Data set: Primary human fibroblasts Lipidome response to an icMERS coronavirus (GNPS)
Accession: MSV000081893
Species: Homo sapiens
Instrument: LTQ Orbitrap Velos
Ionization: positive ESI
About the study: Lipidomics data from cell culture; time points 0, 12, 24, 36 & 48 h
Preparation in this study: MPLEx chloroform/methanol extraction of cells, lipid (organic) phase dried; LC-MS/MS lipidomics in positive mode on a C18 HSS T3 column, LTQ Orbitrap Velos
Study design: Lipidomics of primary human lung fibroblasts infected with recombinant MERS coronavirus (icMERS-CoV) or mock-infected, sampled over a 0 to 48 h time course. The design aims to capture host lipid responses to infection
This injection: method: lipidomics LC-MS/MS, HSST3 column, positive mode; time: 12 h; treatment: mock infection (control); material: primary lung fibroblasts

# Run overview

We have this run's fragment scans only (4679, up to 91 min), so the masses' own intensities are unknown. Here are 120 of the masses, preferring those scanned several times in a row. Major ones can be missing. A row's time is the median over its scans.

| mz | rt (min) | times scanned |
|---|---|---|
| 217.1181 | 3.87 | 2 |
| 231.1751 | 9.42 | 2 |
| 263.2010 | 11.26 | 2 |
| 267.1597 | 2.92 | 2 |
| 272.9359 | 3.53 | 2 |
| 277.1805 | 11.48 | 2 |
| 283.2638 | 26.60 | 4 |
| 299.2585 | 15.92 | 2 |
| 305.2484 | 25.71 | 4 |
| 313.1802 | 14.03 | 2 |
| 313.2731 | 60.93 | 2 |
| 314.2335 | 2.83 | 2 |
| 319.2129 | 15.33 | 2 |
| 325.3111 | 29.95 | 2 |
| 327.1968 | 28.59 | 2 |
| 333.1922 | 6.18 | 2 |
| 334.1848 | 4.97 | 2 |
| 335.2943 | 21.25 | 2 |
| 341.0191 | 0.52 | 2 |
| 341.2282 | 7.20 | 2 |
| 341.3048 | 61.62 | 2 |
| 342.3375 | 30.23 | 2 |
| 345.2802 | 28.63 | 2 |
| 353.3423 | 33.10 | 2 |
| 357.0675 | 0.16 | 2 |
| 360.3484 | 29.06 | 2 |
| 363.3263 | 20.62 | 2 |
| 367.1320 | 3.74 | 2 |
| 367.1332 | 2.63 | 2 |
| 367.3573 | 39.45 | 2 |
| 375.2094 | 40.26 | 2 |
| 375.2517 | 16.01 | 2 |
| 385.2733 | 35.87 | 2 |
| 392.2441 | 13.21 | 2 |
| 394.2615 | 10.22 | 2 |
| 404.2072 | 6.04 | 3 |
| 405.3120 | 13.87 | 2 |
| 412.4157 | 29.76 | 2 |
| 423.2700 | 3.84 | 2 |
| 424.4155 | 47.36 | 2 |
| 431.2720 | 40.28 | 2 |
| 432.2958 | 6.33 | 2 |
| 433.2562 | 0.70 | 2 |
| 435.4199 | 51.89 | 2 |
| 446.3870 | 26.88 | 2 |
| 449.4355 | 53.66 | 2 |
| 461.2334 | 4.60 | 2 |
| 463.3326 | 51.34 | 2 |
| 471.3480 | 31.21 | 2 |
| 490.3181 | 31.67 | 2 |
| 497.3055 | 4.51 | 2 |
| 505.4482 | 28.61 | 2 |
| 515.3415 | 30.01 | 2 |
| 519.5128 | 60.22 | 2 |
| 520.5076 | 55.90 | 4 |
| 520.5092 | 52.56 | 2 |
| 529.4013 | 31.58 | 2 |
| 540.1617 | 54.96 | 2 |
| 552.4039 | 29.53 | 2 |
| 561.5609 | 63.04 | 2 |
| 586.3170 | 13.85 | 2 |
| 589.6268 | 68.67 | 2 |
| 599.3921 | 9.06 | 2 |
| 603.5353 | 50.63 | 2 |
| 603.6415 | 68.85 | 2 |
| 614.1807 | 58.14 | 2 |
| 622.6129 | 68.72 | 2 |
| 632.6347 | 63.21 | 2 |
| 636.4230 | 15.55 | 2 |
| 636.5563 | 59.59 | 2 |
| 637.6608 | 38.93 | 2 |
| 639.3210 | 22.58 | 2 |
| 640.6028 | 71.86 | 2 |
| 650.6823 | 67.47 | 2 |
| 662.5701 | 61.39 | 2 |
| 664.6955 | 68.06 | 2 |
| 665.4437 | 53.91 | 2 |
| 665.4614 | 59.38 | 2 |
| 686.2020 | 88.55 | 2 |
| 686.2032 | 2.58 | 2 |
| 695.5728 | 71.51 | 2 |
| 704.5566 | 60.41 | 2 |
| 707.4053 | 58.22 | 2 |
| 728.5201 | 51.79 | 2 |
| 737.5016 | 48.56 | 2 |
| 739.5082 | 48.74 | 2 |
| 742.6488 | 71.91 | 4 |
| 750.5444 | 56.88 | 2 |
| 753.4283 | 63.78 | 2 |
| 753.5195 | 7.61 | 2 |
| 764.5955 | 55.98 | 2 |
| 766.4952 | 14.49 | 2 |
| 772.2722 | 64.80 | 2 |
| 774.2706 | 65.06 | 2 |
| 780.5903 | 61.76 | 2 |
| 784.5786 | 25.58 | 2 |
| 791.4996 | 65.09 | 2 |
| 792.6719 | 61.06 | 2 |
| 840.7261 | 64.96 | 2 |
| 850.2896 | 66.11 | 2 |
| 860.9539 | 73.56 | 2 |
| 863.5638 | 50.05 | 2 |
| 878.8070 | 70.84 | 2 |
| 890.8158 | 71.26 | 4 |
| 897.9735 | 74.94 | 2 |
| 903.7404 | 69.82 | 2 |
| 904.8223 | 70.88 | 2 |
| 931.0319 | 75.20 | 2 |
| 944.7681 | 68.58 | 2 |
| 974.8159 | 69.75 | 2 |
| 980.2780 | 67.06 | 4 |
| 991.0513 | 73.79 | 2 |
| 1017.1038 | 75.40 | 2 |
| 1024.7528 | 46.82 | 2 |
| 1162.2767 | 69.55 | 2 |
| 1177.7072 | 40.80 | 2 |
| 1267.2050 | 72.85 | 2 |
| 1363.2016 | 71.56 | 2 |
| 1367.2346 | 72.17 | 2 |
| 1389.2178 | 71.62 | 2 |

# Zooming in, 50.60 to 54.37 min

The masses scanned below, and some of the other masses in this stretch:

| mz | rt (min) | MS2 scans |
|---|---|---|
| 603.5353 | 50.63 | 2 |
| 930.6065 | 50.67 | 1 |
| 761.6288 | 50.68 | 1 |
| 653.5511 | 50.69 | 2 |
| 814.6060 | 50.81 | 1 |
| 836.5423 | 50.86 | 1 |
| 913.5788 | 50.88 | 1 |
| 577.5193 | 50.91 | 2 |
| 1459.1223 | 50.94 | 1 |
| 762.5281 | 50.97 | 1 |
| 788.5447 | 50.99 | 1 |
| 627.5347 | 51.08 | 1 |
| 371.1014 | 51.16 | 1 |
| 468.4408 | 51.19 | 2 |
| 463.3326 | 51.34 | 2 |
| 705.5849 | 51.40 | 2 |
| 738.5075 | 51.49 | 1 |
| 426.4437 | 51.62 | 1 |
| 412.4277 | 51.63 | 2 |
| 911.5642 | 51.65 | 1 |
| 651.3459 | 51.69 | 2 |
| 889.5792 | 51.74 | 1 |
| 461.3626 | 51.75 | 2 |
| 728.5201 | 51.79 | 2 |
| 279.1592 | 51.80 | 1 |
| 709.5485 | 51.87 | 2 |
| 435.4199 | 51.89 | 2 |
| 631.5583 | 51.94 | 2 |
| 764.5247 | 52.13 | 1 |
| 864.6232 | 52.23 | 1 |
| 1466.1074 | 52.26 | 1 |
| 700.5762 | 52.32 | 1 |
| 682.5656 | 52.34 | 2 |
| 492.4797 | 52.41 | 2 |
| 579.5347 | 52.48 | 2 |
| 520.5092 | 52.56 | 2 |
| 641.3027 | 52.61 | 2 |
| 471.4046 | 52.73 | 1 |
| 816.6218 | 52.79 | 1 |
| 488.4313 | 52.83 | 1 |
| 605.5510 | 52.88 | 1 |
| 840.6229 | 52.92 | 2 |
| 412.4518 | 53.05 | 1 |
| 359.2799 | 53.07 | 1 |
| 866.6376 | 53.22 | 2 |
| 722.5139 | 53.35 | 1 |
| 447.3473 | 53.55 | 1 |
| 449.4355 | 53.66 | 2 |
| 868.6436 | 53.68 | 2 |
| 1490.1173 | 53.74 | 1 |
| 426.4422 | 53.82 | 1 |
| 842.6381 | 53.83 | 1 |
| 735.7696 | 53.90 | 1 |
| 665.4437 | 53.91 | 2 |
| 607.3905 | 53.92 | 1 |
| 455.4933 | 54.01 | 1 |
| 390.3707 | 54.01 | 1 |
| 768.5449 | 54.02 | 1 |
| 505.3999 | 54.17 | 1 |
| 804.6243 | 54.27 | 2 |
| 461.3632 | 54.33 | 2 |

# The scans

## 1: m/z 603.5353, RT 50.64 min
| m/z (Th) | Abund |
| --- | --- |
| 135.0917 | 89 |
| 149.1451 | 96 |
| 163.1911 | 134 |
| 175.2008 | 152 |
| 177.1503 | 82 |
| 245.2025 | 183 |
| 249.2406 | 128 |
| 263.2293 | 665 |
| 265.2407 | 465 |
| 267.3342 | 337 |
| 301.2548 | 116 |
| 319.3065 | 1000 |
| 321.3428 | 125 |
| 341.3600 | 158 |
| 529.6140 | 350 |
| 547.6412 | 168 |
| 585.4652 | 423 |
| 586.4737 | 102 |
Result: Ion formula probably C39H71O4+.

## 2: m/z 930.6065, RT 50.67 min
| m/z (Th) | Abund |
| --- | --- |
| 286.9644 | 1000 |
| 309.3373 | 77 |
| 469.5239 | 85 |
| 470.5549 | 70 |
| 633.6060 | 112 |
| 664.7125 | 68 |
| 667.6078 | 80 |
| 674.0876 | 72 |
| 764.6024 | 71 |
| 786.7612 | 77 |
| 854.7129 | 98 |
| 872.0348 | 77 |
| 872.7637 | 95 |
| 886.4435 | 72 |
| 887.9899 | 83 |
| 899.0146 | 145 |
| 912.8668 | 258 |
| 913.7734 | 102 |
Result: Ion formula probably C49H89NO13P+.

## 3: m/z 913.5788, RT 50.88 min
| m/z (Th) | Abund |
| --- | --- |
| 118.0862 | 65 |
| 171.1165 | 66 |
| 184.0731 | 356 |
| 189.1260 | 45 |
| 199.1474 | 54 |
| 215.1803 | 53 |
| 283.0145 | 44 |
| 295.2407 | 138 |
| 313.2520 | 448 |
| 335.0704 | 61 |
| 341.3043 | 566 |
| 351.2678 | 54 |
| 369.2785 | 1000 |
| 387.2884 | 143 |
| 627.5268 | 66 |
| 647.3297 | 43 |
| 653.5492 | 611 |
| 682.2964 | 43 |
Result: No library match. No formula scored well. Fragments with one fitting formula: 171.1165 C13H15+, 118.0862 C5H12NO2+.

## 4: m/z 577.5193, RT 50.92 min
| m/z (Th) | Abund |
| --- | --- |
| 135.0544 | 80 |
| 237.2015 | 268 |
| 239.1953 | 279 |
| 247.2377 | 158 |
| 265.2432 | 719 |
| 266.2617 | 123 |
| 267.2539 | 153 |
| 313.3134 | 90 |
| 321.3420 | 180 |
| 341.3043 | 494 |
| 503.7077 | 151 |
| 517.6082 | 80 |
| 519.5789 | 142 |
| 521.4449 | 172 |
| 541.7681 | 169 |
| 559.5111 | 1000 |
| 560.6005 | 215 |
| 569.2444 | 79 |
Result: Assigned ions: 559.5111 C37H67O3+, 341.3043 C21H41O3+. Composition C37H69O4+; not identified further.

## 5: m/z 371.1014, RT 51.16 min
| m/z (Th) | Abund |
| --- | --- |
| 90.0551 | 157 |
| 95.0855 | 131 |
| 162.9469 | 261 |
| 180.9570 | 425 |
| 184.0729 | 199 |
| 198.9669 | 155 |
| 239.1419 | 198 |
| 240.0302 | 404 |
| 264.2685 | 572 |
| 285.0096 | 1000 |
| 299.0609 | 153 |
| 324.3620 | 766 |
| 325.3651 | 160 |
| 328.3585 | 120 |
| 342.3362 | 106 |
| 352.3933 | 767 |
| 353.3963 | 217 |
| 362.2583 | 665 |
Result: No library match. No formula scored well. Fragments with one fitting formula: 95.0855 C7H11+, 90.0551 C3H8NO2+.

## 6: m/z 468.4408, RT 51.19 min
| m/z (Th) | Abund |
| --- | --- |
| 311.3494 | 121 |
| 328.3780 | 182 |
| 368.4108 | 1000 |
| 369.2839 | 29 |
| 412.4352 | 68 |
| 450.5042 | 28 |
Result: Composition C29H58NO3+; not identified further. This scan alone may not settle the call.

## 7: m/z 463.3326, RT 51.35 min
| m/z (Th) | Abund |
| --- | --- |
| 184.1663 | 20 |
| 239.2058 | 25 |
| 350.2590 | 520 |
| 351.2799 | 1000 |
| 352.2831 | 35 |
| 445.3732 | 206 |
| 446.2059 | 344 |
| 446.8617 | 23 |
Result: [M+H]+ of C30H42N2O2; a weak lead is 1,4-bis(octylamino)anthracene-9,10-dione, CCCCCCCCNc1ccc(NCCCCCCCC)c2c1C(=O)c1ccccc1C2=O or something close to it. Likely class: Anthracenes. This scan alone may not settle the call.
Structure candidates for C30H42N2O2 [M+H]+, most likely first:
- 1,4-bis(octylamino)anthracene-9,10-dione, CCCCCCCCNc1ccc(NCCCCCCCC)c2c1C(=O)c1ccccc1C2=O 23%
- 1,4-bis(2-ethylhexylamino)anthracene-9,10-dione, CCCCC(CC)CNc1ccc(NCC(CC)CCCC)c2c1C(=O)c1ccccc1C2=O 23%
- other 54%

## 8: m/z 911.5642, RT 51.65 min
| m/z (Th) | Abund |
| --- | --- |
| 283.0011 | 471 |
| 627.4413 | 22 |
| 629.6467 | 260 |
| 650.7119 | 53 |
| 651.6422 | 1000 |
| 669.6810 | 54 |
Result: C49H84O13P+; most likely C49H83O13P as [M+H]+. No structure assigned. Likely class: Glycerophospholipids. This scan alone may not settle the call.

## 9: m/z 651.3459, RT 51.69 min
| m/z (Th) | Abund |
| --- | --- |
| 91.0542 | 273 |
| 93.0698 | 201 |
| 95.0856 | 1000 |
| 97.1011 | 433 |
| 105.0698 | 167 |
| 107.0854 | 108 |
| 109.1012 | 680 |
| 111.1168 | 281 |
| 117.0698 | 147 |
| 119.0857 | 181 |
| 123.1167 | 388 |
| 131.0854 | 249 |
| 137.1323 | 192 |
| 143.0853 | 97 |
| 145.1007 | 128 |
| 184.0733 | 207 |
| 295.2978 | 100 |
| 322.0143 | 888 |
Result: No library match. No formula scored well. Fragments with one fitting formula: 123.1167 C9H15+, 111.1168 C8H15+, 109.1012 C8H13+, 97.1011 C7H13+, 95.0856 C7H11+.

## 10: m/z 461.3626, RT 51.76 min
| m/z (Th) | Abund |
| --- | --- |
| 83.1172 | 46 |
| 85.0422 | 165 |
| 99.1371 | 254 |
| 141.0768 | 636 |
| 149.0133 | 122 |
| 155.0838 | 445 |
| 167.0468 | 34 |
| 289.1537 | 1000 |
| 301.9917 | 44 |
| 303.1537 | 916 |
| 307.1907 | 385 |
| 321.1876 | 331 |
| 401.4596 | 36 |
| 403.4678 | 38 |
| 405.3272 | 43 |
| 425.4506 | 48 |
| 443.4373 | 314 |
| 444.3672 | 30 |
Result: Composition C29H49O4+; not identified further. This scan alone may not settle the call. Some main peaks are unassigned, so the spectrum may be mixed.

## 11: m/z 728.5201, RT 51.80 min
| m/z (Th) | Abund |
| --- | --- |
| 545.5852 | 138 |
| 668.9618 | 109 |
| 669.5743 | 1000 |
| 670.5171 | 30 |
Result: Composition C38H76NNaO8P+; not identified further. This scan alone may not settle the call. Some main peaks are unassigned, so the spectrum may be mixed.

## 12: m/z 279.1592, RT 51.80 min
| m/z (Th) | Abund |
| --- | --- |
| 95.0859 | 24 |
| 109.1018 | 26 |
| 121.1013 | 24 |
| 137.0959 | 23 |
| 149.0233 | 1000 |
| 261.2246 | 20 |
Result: [M+H]+ of C16H22O4; a weak lead is Dibutyl phthalate, CCCCOC(=O)c1ccccc1C(=O)OCCCC or something close to it. Likely class: Benzene and substituted derivatives.

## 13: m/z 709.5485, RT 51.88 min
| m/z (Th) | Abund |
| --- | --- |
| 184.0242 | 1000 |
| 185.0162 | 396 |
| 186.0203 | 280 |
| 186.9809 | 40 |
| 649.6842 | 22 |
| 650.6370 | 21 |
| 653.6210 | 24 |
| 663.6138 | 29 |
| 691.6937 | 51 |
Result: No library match. Formula candidates: C37H78N2O8P+ 0.10.

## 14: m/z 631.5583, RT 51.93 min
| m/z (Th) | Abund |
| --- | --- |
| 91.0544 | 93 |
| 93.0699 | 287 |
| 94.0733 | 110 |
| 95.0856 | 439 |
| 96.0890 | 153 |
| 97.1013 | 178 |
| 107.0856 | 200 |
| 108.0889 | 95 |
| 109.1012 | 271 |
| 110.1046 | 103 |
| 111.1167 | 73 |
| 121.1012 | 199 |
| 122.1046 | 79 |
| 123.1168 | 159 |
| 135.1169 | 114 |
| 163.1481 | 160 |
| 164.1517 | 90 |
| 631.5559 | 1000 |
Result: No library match. Formula candidates: C41H76O2P+ 0.79. If right, neutral C41H75O2P, [M+H]+. Fragments with one fitting formula: 121.1012 C9H13+, 109.1012 C8H13+, 107.0856 C8H11+, 95.0856 C7H11+, 93.0699 C7H9+.

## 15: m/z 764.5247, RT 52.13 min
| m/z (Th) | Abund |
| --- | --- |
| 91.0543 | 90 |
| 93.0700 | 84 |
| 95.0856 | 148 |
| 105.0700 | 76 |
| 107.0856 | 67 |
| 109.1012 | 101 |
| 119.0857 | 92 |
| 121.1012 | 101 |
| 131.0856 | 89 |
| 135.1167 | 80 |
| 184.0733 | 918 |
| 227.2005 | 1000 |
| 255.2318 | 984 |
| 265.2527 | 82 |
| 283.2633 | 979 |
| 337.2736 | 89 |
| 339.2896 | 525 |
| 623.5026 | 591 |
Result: Ion formula probably C43H75NO8P+. This scan alone may not settle the call.

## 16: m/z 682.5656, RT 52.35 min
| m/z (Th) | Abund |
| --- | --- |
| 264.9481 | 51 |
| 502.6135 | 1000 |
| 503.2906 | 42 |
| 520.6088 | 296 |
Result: Composition C40H76NO7+; not identified further. This scan alone may not settle the call. Some main peaks are unassigned, so the spectrum may be mixed.

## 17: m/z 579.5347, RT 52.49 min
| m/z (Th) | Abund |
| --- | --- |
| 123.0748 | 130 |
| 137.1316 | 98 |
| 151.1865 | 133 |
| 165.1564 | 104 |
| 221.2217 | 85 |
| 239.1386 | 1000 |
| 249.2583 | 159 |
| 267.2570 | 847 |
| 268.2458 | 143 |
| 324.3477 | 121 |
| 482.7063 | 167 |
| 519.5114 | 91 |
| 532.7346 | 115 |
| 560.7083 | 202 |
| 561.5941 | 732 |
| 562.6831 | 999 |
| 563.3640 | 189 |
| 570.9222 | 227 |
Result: Composition C37H71O4+; not identified further. This scan alone may not settle the call.

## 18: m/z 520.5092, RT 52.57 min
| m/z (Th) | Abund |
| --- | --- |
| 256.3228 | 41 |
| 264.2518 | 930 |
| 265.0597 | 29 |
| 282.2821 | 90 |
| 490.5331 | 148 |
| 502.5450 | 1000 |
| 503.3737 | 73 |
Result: Composition C34H66NO2+; not identified further. This scan alone may not settle the call. Some main peaks are unassigned, so the spectrum may be mixed.

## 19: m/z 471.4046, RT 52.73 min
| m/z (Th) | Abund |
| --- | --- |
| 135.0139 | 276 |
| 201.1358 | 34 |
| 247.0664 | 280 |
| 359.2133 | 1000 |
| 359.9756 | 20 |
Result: Composition C28H55O5+; not identified further. This scan alone may not settle the call. Some main peaks are unassigned, so the spectrum may be mixed.

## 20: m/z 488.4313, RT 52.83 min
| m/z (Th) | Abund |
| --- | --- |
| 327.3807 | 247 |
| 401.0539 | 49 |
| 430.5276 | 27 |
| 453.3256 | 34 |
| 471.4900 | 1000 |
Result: Ion formula probably C28H58NO5+. This scan alone may not settle the call. Some main peaks are unassigned, so the spectrum may be mixed.

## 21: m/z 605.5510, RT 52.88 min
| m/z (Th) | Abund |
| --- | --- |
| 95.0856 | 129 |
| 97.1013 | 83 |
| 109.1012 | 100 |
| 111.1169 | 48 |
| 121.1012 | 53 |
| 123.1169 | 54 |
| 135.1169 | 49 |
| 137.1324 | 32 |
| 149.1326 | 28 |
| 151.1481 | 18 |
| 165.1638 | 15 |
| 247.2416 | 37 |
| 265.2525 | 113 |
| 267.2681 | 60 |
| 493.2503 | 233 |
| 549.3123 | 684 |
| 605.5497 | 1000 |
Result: Ion formula probably C39H73O4+.

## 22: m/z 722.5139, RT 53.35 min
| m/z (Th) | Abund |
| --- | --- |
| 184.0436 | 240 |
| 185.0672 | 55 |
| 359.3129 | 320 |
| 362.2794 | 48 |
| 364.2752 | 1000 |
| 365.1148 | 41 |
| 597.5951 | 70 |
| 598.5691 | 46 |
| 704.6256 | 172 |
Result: Composition C41H73NO7P+; not identified further. Likely class: Glycerophospholipids. This scan alone may not settle the call.

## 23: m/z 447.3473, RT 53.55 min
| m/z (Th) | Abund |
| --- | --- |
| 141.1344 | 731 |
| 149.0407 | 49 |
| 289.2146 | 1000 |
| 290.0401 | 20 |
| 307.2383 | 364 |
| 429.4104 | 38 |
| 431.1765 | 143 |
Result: Ion formula probably C28H47O4+. Some main peaks are unassigned, so the spectrum may be mixed.

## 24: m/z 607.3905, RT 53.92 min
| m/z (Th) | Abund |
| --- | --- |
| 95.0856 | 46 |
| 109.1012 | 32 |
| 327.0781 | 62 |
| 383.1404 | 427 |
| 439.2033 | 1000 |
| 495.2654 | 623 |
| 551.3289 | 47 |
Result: C38H56O4P+; most likely C38H55O4P as [M+H]+. No structure assigned.
Structure candidates for C38H55O4P [M+H]+, most likely first:
- CC(C)(C)c1ccc(OP(=O)(Oc2ccc(C(C)(C)C)cc2C(C)(C)C)Oc2ccc(C(C)(C)C)cc2C(C)(C)C)cc1 (in silico) 16%
- (2-tert-butylphenyl) bis(2,4-ditert-butylphenyl) phosphate, CC(C)(C)c1ccc(OP(=O)(Oc2ccccc2C(C)(C)C)Oc2ccc(C(C)(C)C)cc2C(C)(C)C)c(C(C)(C)C)c1 4%
- other 80%

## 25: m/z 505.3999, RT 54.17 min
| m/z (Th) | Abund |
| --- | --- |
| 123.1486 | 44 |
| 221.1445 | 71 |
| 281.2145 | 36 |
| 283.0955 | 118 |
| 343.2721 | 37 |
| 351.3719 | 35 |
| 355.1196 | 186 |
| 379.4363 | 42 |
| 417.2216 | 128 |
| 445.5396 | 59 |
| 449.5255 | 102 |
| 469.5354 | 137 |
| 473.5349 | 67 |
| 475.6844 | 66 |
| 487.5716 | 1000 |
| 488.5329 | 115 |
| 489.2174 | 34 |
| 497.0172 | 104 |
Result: Ion formula probably C30H53N2O4+. This scan alone may not settle the call. Some main peaks are unassigned, so the spectrum may be mixed.

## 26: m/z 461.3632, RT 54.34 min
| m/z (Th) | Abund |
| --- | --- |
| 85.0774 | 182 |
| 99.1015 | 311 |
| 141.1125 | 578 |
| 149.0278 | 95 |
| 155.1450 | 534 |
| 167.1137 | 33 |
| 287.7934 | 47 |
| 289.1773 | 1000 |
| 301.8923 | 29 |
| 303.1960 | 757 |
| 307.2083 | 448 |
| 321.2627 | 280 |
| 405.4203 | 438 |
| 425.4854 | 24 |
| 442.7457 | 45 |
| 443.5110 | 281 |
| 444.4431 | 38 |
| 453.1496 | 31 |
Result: Ion formula probably C29H49O4+.

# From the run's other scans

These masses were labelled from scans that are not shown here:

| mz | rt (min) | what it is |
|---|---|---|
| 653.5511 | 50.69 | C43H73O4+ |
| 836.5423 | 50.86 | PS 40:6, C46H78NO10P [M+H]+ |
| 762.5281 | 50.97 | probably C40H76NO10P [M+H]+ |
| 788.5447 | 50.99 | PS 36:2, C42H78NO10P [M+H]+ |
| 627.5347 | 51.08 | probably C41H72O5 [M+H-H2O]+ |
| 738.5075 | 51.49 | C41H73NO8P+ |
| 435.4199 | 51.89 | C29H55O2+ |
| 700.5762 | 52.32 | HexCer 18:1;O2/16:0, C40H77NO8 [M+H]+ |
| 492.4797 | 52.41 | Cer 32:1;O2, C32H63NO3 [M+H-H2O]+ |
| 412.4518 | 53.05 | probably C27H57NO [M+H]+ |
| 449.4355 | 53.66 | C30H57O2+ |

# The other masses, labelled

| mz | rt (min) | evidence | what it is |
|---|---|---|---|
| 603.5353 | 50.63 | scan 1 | tentatively C39H71O4+ |
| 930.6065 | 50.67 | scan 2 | tentatively C49H89NO13P+ |
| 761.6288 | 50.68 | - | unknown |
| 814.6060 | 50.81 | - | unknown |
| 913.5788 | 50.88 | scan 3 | unknown |
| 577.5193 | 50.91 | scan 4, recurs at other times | probably C37H69O4+ (perhaps background, or a peak's tail) |
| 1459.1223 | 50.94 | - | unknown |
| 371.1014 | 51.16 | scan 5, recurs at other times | unknown (perhaps background, or a peak's tail) |
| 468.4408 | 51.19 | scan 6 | probably C29H58NO3+ |
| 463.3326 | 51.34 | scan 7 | tentatively 1,4-bis(octylamino)anthracene-9,10-dione or an isomer, C30H42N2O2 [M+H]+, usually a lab contaminant |
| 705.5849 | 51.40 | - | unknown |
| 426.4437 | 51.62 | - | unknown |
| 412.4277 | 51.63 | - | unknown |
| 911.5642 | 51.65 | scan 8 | probably C49H83O13P [M+H]+ |
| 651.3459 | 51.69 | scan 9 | unknown |
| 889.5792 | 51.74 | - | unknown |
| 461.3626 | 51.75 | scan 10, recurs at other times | probably C29H49O4+ (the spectrum may be mixed) (perhaps background, or a peak's tail) |
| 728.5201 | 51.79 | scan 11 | probably C38H76NNaO8P+ (the spectrum may be mixed) |
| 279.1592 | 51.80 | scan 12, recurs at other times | tentatively Dibutyl phthalate or an isomer, C16H22O4 [M+H]+, usually a lab contaminant (perhaps background, or a peak's tail) |
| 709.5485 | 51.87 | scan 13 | unknown |
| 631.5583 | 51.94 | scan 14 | unknown |
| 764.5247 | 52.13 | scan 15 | tentatively C43H75NO8P+ |
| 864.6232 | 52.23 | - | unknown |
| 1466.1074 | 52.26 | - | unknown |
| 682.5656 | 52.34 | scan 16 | probably C40H76NO7+ (the spectrum may be mixed) |
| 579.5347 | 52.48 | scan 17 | probably C37H71O4+ |
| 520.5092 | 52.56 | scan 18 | probably C34H66NO2+ (the spectrum may be mixed) |
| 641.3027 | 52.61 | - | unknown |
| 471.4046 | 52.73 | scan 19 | probably C28H55O5+ (the spectrum may be mixed) |
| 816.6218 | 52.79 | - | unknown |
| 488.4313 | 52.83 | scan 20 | tentatively C28H58NO5+ (the spectrum may be mixed) |
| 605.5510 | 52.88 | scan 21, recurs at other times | tentatively C39H73O4+ (perhaps background, or a peak's tail) |
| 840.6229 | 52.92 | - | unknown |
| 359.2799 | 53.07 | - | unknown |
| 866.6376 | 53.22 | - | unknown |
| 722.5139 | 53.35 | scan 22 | probably C41H73NO7P+ |
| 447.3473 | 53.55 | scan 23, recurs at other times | tentatively C28H47O4+ (the spectrum may be mixed) (perhaps background, or a peak's tail) |
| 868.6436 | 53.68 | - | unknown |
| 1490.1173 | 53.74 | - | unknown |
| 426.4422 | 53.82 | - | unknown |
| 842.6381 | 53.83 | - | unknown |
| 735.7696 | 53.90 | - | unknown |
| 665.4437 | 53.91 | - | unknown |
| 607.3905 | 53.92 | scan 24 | probably C38H55O4P [M+H]+ |
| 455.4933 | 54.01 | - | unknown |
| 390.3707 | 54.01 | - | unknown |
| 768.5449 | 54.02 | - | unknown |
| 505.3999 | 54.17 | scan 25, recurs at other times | tentatively C30H53N2O4+ (the spectrum may be mixed) (perhaps background, or a peak's tail) |
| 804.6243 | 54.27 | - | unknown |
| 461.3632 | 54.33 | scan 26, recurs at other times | tentatively C29H49O4+ (perhaps background, or a peak's tail) |